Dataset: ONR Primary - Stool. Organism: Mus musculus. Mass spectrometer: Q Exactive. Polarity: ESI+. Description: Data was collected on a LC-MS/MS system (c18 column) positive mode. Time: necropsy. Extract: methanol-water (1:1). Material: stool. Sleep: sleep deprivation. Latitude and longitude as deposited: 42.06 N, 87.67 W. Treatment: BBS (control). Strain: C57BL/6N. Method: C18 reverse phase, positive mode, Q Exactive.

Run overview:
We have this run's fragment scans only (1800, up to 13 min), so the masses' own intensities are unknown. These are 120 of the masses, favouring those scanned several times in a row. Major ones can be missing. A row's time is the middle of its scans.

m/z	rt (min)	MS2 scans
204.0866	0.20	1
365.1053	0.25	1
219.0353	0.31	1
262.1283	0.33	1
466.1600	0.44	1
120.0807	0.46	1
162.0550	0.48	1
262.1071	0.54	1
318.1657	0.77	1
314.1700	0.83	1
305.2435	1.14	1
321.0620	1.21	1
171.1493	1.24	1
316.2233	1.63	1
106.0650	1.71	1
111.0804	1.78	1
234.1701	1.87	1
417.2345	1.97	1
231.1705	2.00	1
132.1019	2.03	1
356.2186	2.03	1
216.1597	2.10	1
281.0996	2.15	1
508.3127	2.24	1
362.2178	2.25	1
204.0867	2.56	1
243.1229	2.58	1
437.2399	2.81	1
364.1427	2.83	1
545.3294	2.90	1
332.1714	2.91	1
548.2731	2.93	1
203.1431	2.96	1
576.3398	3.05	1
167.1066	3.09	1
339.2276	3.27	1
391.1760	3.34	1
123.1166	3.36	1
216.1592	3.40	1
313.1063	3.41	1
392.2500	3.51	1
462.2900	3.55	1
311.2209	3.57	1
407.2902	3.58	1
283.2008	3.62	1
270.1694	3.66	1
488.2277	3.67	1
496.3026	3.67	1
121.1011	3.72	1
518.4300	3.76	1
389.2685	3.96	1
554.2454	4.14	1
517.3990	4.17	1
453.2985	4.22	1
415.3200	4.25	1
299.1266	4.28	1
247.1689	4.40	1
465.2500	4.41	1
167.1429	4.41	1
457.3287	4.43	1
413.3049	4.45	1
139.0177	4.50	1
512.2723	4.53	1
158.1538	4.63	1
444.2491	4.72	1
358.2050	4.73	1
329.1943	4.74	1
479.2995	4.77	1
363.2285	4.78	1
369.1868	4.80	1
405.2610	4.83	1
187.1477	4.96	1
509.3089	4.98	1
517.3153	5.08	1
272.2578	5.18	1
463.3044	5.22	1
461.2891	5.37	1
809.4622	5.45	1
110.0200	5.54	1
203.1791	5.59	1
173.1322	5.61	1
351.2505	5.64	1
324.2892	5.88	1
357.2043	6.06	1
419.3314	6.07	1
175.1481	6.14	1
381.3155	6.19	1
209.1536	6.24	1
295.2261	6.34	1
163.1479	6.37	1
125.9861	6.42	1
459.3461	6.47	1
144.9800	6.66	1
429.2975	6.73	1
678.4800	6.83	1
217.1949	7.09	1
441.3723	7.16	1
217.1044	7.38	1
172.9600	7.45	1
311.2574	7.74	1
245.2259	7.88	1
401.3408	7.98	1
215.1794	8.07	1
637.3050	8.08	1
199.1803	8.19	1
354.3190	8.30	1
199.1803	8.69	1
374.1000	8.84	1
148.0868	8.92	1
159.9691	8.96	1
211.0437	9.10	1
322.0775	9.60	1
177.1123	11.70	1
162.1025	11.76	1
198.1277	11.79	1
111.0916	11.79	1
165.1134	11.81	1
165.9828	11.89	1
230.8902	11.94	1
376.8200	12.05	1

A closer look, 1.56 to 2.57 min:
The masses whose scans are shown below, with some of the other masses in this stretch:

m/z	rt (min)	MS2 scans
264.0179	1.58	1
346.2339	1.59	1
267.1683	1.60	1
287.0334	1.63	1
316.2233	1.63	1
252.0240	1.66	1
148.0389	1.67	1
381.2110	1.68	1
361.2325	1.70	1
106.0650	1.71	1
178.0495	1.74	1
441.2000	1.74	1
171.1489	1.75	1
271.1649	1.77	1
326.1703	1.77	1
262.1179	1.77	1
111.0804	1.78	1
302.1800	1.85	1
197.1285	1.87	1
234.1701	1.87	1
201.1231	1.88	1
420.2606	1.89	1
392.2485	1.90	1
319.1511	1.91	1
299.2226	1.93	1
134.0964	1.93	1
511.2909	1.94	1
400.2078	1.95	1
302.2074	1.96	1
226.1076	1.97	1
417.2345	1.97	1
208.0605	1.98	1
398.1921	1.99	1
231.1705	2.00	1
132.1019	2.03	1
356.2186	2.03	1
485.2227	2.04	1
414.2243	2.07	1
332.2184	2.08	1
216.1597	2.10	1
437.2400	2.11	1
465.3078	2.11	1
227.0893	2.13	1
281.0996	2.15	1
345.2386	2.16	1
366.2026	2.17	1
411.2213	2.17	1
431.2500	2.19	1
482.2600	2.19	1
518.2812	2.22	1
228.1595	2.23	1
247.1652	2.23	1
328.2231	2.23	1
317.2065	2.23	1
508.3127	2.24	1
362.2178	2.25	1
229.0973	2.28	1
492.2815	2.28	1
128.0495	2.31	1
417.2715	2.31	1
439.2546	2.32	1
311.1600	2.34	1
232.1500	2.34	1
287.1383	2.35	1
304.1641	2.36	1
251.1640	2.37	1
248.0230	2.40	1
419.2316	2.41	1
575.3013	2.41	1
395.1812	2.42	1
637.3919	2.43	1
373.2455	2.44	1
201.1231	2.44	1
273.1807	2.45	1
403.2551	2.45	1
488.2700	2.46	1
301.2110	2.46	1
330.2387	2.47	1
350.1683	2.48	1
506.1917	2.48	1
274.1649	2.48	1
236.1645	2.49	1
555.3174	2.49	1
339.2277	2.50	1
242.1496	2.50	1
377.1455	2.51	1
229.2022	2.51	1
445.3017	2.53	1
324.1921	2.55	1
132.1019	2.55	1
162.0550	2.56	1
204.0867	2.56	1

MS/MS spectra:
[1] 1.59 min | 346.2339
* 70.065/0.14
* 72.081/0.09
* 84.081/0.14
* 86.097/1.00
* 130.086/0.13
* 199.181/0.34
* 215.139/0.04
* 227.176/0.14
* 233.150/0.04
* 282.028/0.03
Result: Tentatively Leu-Leu-Thr, CC(C)CC(N)C(=O)NC(CC(C)C)C(=O)NC(C(=O)O)C(C)O or a related isomer (C16H31N3O5, [M+H]+). (p = 0.50).
Annotated peaks:
70.065 C4H8N+
72.081 C4H10N+
84.081 C5H10N+
86.097 C5H12N+
130.086 C6H12NO2+
199.181 C11H23N2O+
215.139 C10H19N2O3+
227.176 C12H23N2O2+

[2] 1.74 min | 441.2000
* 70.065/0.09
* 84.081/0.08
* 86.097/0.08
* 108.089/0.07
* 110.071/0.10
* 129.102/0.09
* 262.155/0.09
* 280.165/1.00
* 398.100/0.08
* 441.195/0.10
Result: Low-mass fragments fit 110.071 C5H8N3+, 86.097 C5H12N+, 84.081 C5H10N+, 70.065 C4H8N+. No confident formula. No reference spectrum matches.

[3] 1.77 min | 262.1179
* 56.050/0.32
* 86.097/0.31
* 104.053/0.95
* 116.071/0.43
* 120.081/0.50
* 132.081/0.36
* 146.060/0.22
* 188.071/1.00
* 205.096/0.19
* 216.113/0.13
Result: Tentatively Glycyl-tryptophan, NCC(=O)NC(Cc1c[nH]c2ccccc12)C(=O)O or a related isomer (C13H15N3O3, [M+H]+). (p = 0.70). Likely class: Carboxylic acids and derivatives.
Annotated peaks:
56.050 C3H6N+
86.097 C5H12N+
116.071 C5H10NO2+
120.081 C8H10N+
132.081 C9H10N+
146.060 C9H8NO+
188.071 C11H10NO2+ (C2H6N2O lost)
205.096 C11H13N2O2+ (C2H3NO lost)
216.113 C12H14N3O+ (CH2O2 lost)

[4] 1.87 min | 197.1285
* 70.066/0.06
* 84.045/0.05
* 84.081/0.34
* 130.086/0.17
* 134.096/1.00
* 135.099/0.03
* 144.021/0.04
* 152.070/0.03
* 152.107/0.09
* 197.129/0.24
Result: [M+H]+ of C10H16N2O2, probably alpha-Amino-1H-pyrrole-1-hexanoic acid, NC(CCCCn1cccc1)C(=O)O. (p = 0.70).
Annotated peaks:
70.066 C4H8N+
84.045 C4H6NO+
84.081 C5H10N+
130.086 C6H12NO2+ (C4H5N lost)
134.096 C9H12N+ (CH5NO2 lost)
152.107 C9H14NO+ (CH3NO lost)
197.129 C10H17N2O2+ (precursor)
Candidates for C10H16N2O2 [M+H]+, with the chance of each:
alpha-Amino-1H-pyrrole-1-hexanoic acid, NC(CCCCn1cccc1)C(=O)O (0.70)
other (0.30)

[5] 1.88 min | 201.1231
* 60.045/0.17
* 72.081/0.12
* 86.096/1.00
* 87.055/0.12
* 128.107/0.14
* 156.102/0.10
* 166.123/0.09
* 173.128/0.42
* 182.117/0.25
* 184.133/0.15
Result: Ion C9H17N2O3+, likely [M+H]+ of C9H16N2O3; structure open. (p = 0.85).
Annotated peaks:
60.045 C2H6NO+
72.081 C4H10N+
86.096 C5H12N+
87.055 C3H7N2O+
128.107 C7H14NO+ (C2H3NO2 lost)
156.102 C8H14NO2+ (CH3NO lost)
173.128 C8H17N2O2+ (CO lost)
Candidates for C9H16N2O3 [M+H]+, with the chance of each:
Cyclo-(Ile-Ser), CCC(C)C1NC(=O)C(CO)NC1=O (0.29)
CC(C)CC1N=C(O)C(CO)N=C1O (0.19)
other (0.52)

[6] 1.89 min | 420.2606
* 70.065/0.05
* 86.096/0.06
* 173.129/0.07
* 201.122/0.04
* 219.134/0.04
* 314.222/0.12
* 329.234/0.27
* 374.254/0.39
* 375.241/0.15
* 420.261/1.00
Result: Mass differences fit CH3NO to 375.241, CH2O2 to 374.254. Low-mass fragments fit 173.129 C8H17N2O2+, 86.096 C5H12N+, 70.065 C4H8N+. Tentative formulas, best first: C21H34N5O4+, score 0.43. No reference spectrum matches.

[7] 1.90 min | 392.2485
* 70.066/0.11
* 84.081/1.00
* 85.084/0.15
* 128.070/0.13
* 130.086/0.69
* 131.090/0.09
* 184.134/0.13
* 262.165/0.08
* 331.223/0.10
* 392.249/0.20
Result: Low-mass fragments fit 130.086 C6H12NO2+, 128.070 C6H10NO2+, 84.081 C5H10N+, 70.066 C4H8N+. No confident formula. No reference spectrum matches.

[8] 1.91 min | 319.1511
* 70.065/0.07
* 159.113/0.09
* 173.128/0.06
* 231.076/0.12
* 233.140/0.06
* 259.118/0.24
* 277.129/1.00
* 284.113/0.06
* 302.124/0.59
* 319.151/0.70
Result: Best ion formula, uncertain: C14H19N6O3+. (p = 0.77).
Annotated peaks:
70.065 C4H8N+
159.113 C7H15N2O2+
231.076 C12H11N2O3+ (C2H8N4 lost)
233.140 C12H17N4O+ (C2H2N2O2 lost)
259.118 C13H15N4O2+ (CH4N2O lost)
277.129 C13H17N4O3+ (CH2N2 lost)
302.124 C14H16N5O3+ (NH3 lost)
319.151 C14H19N6O3+ (precursor)

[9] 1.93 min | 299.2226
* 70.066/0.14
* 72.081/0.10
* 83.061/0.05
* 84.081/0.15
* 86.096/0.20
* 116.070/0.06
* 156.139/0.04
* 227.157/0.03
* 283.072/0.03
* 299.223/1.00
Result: Tentative formulas, best first: C18H27N4+, score 0.81. Top candidate: [M+H]+ of C18H26N4. If C18H27N4+: fragment formulas: 86.096 C5H12N+, 84.081 C5H10N+, 83.061 C4H7N2+, 72.081 C4H10N+, 70.066 C4H8N+. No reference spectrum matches.

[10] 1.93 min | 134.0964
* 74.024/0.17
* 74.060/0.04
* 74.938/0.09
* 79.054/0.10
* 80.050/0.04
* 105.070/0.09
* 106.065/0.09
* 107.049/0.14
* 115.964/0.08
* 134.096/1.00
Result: Ion formula C9H12N+; adduct and structure open. This scan alone may not settle the call.

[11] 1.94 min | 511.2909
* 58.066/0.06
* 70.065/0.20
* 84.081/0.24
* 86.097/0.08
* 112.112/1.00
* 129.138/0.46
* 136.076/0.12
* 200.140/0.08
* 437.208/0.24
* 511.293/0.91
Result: Low-mass fragments fit 136.076 C8H10NO+, 129.138 C7H17N2+, 112.112 C7H14N+, 86.097 C5H12N+, 84.081 C5H10N+, 70.065 C4H8N+, 58.066 C3H8N+. Tentative formulas, best first: C28H39N4O5+, score 0.19. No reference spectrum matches.

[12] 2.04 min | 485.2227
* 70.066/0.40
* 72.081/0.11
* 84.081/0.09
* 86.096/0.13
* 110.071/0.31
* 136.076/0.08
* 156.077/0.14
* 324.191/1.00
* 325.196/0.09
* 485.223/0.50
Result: Low-mass fragments fit 136.076 C8H10NO+, 110.071 C5H8N3+, 86.096 C5H12N+, 84.081 C5H10N+, 72.081 C4H10N+, 70.066 C4H8N+. No confident formula. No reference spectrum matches.

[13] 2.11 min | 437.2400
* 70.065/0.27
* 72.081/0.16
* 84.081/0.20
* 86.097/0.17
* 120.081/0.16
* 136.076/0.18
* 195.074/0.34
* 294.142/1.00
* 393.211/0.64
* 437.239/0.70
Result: Low-mass fragments fit 136.076 C8H10NO+, 120.081 C8H10N+, 86.097 C5H12N+, 84.081 C5H10N+, 72.081 C4H10N+, 70.065 C4H8N+. No confident formula. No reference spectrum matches.

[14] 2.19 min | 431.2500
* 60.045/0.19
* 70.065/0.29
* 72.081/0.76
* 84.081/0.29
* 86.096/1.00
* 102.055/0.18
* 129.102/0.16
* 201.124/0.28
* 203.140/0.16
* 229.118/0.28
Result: Tentatively CCC(C)C(N)C(=O)NC(C)C(=O)NC(C(=O)NC(CCC(=O)O)C(=O)O)C(C)C or a related isomer (C19H34N4O7, [M+H]+). (p = 0.51).
Annotated peaks:
60.045 C2H6NO+
70.065 C4H8N+
72.081 C4H10N+
84.081 C5H10N+
86.096 C5H12N+
102.055 C4H8NO2+
129.102 C6H13N2O+
201.124 C9H17N2O3+
203.140 C9H19N2O3+
229.118 C10H17N2O4+

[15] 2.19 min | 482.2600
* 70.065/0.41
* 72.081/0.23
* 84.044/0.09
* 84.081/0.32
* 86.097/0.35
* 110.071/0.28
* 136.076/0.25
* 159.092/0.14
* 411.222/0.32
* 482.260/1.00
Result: Low-mass fragments fit 159.092 C10H11N2+, 136.076 C8H10NO+, 110.071 C5H8N3+, 86.097 C5H12N+, 84.081 C5H10N+, 84.044 C4H6NO+, 72.081 C4H10N+, 70.065 C4H8N+. Tentative formulas, best first: C22H36N5O7+, score 0.14. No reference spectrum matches.

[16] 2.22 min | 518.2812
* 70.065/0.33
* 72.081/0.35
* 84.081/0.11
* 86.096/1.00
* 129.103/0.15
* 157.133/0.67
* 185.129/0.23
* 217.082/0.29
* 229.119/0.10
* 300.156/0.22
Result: Best ion formula, uncertain: C22H40N5O9+. This spectrum alone may not be enough to confirm it. (p = 0.74).
Annotated peaks:
70.065 C4H8N+
72.081 C4H10N+
84.081 C5H10N+
86.096 C5H12N+
129.103 C6H13N2O+
157.133 C8H17N2O+
185.129 C9H17N2O2+
217.082 C8H13N2O5+
229.119 C10H17N2O4+
300.156 C13H22N3O5+

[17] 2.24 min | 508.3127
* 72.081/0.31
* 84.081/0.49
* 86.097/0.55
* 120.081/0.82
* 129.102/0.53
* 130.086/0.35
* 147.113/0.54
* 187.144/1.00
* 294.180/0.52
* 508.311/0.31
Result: Low-mass fragments fit 147.113 C6H15N2O2+, 130.086 C6H12NO2+, 129.102 C6H13N2O+, 120.081 C8H10N+, 86.097 C5H12N+, 84.081 C5H10N+, 72.081 C4H10N+. Tentative formulas, best first: C25H42N5O6+, score 0.17. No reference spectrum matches.

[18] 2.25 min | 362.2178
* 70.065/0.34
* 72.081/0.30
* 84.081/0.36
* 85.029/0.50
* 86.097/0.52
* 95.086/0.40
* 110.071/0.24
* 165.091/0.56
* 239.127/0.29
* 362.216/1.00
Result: Likely the lipid CAR 10:1;O3 (C17H31NO7, [M+H]+). (p = 0.87).
Annotated peaks:
70.065 C4H8N+
72.081 C4H10N+
84.081 C5H10N+
85.029 C4H5O2+
86.097 C5H12N+
95.086 C7H11+
165.091 C10H13O2+
362.216 C17H32NO7+ (precursor)

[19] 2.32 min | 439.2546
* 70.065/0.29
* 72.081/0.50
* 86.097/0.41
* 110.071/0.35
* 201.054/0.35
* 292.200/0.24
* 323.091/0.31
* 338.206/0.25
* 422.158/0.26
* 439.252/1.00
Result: Ion C19H36N4NaO6+, likely [M+Na]+ of C19H36N4O6; structure open. This scan alone may not settle the call. (p = 0.72).
Annotated peaks:
70.065 C4H8N+
72.081 C4H10N+
86.097 C5H12N+
110.071 C5H8N3+
201.054 C12H9O3+
292.200 C14H27N3NaO2+
439.252 C19H36N4NaO6+ (precursor)

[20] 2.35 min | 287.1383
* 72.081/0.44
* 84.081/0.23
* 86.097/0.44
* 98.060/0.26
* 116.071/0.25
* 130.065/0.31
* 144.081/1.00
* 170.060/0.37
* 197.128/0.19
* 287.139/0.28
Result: Ion formula C16H19N2O3+; adduct and structure open. (p = 0.99).
Annotated peaks:
72.081 C4H10N+
84.081 C5H10N+
86.097 C5H12N+
98.060 C5H8NO+
116.071 C5H10NO2+
130.065 C9H8N+
144.081 C10H10N+
170.060 C11H8NO+
287.139 C16H19N2O3+ (precursor)

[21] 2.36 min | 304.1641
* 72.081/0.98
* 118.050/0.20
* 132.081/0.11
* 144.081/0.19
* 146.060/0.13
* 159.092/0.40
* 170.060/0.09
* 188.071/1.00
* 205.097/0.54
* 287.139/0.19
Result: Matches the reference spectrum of Val-trp. Formula C16H21N3O3, ion [M+H]+, structure CC(C)C(N)C(=O)NC(Cc1c[nH]c2ccccc12)C(=O)O.
Annotated peaks:
72.081 C4H10N+ valine immonium
132.081 C9H10N+
144.081 C10H10N+
146.060 C9H8NO+
159.092 C10H11N2+ tryptophan immonium
170.060 C11H8NO+
188.071 C11H10NO2+
205.097 C11H13N2O2+ (C5H9NO lost)
287.139 C16H19N2O3+ (NH3 lost)

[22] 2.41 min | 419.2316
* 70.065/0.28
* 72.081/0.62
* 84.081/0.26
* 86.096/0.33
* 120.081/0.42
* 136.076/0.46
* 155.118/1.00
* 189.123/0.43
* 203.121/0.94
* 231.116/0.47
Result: Ion C18H35N4O5S+, likely [M+H]+ of C18H34N4O5S; structure open. (p = 0.94).
Annotated peaks:
70.065 C4H8N+
72.081 C4H10N+
84.081 C5H10N+
86.096 C5H12N+
120.081 C8H10N+
136.076 C8H10NO+
155.118 C8H15N2O+
189.123 C8H17N2O3+
203.121 C9H19N2OS+
231.116 C10H19N2O2S+
Candidates for C18H34N4O5S [M+H]+, with the chance of each:
CSCCC(NC(=O)C(N)C(C)C)C(=O)NC(C)C(=O)NC(C(=O)O)C(C)C (in silico) (0.19)
other (0.81)

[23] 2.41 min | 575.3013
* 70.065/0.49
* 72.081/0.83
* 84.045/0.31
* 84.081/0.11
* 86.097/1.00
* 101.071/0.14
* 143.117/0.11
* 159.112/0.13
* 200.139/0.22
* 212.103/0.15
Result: Ion C24H43N6O10+, likely [M+H]+ of C24H42N6O10; structure open. (p = 0.94).
Annotated peaks:
70.065 C4H8N+
72.081 C4H10N+
84.045 C4H6NO+
84.081 C5H10N+
86.097 C5H12N+
101.071 C4H9N2O+
143.117 C7H15N2O+
159.112 C7H15N2O2+
200.139 C9H18N3O2+
212.103 C9H14N3O3+

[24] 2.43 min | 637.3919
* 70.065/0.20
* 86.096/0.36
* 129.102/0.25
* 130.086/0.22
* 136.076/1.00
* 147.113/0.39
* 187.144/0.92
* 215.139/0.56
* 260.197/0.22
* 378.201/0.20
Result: Best ion formula, uncertain: C31H53N6O8+. (p = 0.64).
Annotated peaks:
70.065 C4H8N+
86.096 C5H12N+
129.102 C6H13N2O+
130.086 C6H12NO2+
136.076 C8H10NO+
147.113 C6H15N2O2+
187.144 C9H19N2O2+
215.139 C10H19N2O3+
260.197 C12H26N3O3+
378.201 C19H28N3O5+
Candidates for C31H52N6O8 [M+H]+, with the chance of each:
CCC(C)C(NC(=O)C(Cc1ccc(O)cc1)NC(=O)C(CC(C)C)NC(=O)C(N)C(C)O)C(=O)NC(CCCCN)C(=O)O (in silico) (0.06)
CC(C)CC(NC(=O)C(Cc1ccc(O)cc1)NC(=O)C(CC(C)C)NC(=O)C(N)C(C)O)C(=O)NC(CCCCN)C(=O)O (0.05)
other (0.89)

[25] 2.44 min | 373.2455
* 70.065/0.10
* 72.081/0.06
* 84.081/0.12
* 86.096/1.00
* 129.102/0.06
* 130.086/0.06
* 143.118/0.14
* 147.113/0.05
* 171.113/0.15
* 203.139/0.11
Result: Ion C17H33N4O5+, likely [M+H]+ of C17H32N4O5; structure open. (p = 0.96).
Annotated peaks:
70.065 C4H8N+
72.081 C4H10N+
84.081 C5H10N+
86.096 C5H12N+
129.102 C6H13N2O+
130.086 C6H12NO2+
143.118 C7H15N2O+
147.113 C6H15N2O2+
171.113 C8H15N2O2+
203.139 C9H19N2O3+

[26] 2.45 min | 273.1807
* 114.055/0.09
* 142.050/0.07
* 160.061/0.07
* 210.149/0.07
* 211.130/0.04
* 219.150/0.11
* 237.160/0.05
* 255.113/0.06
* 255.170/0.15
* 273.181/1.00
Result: Best ion formula, uncertain: C13H25N2O4+. (p = 0.74).
Annotated peaks:
114.055 C5H8NO2+
142.050 C6H8NO3+
160.061 C6H10NO4+
210.149 C12H20NO2+ (CH5NO2 lost)
219.150 C13H19N2O+ (3 H2O lost)
237.160 C13H21N2O2+ (2 H2O lost)
255.170 C13H23N2O3+ (H2O lost)
273.181 C13H25N2O4+ (precursor)

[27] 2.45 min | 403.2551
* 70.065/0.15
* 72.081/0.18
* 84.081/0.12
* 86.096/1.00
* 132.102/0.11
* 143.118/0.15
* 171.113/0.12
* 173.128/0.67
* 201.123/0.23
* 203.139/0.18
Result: Ion C18H35N4O6+, likely [M+H]+ of C18H34N4O6; structure open. (p = 0.93).
Annotated peaks:
70.065 C4H8N+
72.081 C4H10N+
84.081 C5H10N+
86.096 C5H12N+
132.102 C6H14NO2+
143.118 C7H15N2O+
171.113 C8H15N2O2+
173.128 C8H17N2O2+
201.123 C9H17N2O3+
203.139 C9H19N2O3+

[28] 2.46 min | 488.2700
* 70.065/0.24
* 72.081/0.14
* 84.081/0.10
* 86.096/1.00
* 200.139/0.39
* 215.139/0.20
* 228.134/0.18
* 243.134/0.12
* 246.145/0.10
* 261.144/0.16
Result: Ion C21H38N5O8+, likely [M+H]+ of C21H37N5O8; structure open. (p = 0.76).
Annotated peaks:
70.065 C4H8N+
72.081 C4H10N+
84.081 C5H10N+
86.096 C5H12N+
200.139 C9H18N3O2+
215.139 C10H19N2O3+
228.134 C10H18N3O3+
243.134 C11H19N2O4+
246.145 C10H20N3O4+
261.144 C11H21N2O5+

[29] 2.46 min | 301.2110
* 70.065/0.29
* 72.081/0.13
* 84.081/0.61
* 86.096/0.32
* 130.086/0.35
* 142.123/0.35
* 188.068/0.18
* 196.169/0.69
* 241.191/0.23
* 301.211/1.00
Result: Ion C15H29N2O4+, likely [M+H]+ of C15H28N2O4; structure open. (p = 0.97).
Annotated peaks:
70.065 C4H8N+
72.081 C4H10N+
84.081 C5H10N+
86.096 C5H12N+
130.086 C6H12NO2+
142.123 C8H16NO+
196.169 C12H22NO+
241.191 C13H25N2O2+ (C2H4O2 lost)
301.211 C15H29N2O4+ (precursor)
Candidates for C15H28N2O4 [M+H]+, with the chance of each:
CCCCCCC(=O)NCCCCC(NC(C)=O)C(=O)O (in silico) (0.15)
CC(=O)CCCCCNCCCCC(NC(C)=O)C(=O)O (in silico) (0.03)
other (0.82)

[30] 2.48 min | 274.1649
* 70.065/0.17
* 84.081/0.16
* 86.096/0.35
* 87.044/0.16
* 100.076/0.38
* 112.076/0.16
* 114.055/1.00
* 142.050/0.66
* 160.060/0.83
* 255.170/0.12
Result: Ion C13H24NO5+, likely [M+H]+ of C13H23NO5; structure open. (p = 0.93).
Annotated peaks:
70.065 C4H8N+
84.081 C5H10N+
86.096 C5H12N+
87.044 C4H7O2+
100.076 C5H10NO+
112.076 C6H10NO+
114.055 C5H8NO2+
142.050 C6H8NO3+
160.060 C6H10NO4+
Candidates for C13H23NO5 [M+H]+, with the chance of each:
CCCCCC(=O)CC(NCCCC(=O)O)C(=O)O (in silico) (0.21)
other (0.79)

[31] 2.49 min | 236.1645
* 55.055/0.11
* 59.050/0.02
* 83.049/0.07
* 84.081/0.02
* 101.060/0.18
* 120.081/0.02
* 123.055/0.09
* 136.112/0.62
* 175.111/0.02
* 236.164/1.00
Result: Ion formula C14H22NO2+; adduct and structure open. (p = 1.00).
Annotated peaks:
55.055 C4H7+
83.049 C5H7O+
101.060 C5H9O2+
136.112 C9H14N+
236.164 C14H22NO2+ (precursor)

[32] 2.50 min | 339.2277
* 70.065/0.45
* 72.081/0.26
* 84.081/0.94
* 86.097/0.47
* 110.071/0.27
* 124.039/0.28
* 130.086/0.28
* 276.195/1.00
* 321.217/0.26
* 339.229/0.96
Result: Best ion formula, uncertain: C18H31N2O4+. (p = 0.66).
Annotated peaks:
70.065 C4H8N+
72.081 C4H10N+
84.081 C5H10N+
86.097 C5H12N+
124.039 C6H6NO2+
130.086 C6H12NO2+
276.195 C17H26NO2+ (CH5NO2 lost)
321.217 C18H29N2O3+ (H2O lost)
339.229 C18H31N2O4+ (precursor)
Candidates for C18H30N2O4 [M+H]+, with the chance of each:
CCC=CCC1C(=O)CCC1CC(=O)NC(CCCCN)C(=O)O (in silico) (0.10)
other (0.90)

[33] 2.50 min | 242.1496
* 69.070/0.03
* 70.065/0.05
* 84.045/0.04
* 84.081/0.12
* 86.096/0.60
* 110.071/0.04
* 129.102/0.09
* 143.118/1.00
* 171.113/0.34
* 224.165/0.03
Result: Best ion formula, uncertain: C11H20N3O3+. (p = 0.65).
Annotated peaks:
70.065 C4H8N+
84.081 C5H10N+
86.096 C5H12N+
110.071 C5H8N3+
129.102 C6H13N2O+
143.118 C7H15N2O+ (C4H5NO2 lost)
171.113 C8H15N2O2+ (C3H5NO lost)

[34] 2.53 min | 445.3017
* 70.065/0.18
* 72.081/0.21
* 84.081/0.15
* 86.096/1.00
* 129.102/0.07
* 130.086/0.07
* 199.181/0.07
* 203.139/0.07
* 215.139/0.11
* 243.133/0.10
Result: Ion C21H41N4O6+, likely [M+H]+ of C21H40N4O6; structure open. (p = 0.96).
Annotated peaks:
70.065 C4H8N+
72.081 C4H10N+
84.081 C5H10N+
86.096 C5H12N+
129.102 C6H13N2O+
130.086 C6H12NO2+
199.181 C11H23N2O+
203.139 C9H19N2O3+
215.139 C10H19N2O3+
243.133 C11H19N2O4+

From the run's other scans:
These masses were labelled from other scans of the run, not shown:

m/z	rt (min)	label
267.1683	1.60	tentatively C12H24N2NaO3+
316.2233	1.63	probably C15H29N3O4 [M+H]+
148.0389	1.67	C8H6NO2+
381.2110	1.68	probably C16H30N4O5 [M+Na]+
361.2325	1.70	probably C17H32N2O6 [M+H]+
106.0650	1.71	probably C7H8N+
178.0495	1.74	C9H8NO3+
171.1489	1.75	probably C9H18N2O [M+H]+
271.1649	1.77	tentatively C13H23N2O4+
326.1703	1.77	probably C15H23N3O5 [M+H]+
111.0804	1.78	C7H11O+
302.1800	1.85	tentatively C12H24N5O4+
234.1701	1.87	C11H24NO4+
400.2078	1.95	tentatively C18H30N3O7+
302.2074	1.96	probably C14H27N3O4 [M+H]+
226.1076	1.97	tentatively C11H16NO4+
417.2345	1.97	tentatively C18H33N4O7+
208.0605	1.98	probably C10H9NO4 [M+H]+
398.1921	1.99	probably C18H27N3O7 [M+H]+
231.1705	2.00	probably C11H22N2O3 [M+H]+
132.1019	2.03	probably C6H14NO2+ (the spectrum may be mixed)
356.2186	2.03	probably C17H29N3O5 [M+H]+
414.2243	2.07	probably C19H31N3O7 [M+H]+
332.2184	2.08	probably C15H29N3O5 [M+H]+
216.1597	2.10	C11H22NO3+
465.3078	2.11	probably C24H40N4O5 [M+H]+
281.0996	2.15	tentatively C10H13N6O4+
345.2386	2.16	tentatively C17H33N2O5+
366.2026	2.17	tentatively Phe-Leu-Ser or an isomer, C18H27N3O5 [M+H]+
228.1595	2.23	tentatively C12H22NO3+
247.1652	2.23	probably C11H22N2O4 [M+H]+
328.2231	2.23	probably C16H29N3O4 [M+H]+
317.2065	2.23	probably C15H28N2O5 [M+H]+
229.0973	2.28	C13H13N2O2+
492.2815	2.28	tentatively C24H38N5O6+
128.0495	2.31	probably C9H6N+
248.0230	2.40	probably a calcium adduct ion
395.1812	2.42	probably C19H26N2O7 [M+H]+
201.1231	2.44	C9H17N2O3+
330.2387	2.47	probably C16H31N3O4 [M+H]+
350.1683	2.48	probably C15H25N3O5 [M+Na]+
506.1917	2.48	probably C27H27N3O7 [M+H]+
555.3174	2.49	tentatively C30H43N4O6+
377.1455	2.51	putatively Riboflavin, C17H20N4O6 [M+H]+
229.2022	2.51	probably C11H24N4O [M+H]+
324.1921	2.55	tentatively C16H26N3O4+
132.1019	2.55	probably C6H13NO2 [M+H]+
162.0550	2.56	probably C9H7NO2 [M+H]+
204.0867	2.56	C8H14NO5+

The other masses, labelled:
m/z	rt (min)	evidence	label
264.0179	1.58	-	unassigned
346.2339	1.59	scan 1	tentatively Leu-Leu-Thr or an isomer, C16H31N3O5 [M+H]+
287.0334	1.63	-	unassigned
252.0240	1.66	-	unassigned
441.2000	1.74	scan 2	unassigned
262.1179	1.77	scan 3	tentatively Glycyl-tryptophan or an isomer, C13H15N3O3 [M+H]+
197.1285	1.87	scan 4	likely alpha-Amino-1H-pyrrole-1-hexanoic acid, C10H16N2O2 [M+H]+
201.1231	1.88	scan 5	probably C9H16N2O3 [M+H]+
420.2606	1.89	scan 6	unassigned
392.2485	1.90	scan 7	unassigned
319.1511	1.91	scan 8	tentatively C14H19N6O3+
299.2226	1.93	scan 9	unassigned
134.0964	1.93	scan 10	probably C9H12N+
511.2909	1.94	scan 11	unassigned
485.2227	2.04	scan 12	unassigned
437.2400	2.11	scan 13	unassigned
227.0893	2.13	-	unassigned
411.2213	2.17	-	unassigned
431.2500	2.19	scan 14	tentatively CCC(C)C(N)C(=O)NC(C)C(=O)NC(C(=O)NC(CCC(=O)O)C(=O)O)C(C)C or an isomer, C19H34N4O7 [M+H]+
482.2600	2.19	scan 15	unassigned
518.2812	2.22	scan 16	tentatively C22H40N5O9+
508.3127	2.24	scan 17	unassigned
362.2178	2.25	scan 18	likely CAR 10:1;O3, C17H31NO7 [M+H]+
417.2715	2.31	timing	probably [M+H]+ of the molecule that gives 439.2546 (C19H36N4O6)
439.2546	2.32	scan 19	probably C19H36N4O6 [M+Na]+
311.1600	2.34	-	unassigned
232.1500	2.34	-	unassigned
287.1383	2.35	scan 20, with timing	probably [M+H-NH3]+ of the molecule that gives 304.1641 (putatively Val-trp)
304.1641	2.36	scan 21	putatively Val-trp, C16H21N3O3 [M+H]+
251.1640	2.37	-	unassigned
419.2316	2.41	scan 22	probably C18H34N4O5S [M+H]+
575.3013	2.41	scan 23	probably C24H42N6O10 [M+H]+
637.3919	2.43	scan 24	tentatively C31H53N6O8+
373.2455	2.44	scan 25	probably C17H32N4O5 [M+H]+
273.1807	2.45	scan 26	tentatively C13H25N2O4+
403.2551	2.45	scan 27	probably C18H34N4O6 [M+H]+
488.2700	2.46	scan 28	probably C21H37N5O8 [M+H]+
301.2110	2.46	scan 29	probably C15H28N2O4 [M+H]+
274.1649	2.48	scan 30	probably C13H23NO5 [M+H]+
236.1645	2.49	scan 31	C14H22NO2+
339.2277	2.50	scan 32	tentatively C18H31N2O4+
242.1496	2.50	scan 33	tentatively C11H20N3O3+
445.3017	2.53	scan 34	probably C21H40N4O6 [M+H]+

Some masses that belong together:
- At 2.32 min, 2 masses probably come from one molecule, C19H36N4O6: 439.2546 [M+Na]+ and 417.2715 [M+H]+.
- At 2.36 min, 2 masses probably come from one molecule, putatively Val-trp (C16H21N3O3): 304.1641 [M+H]+ and 287.1383 [M+H-NH3]+.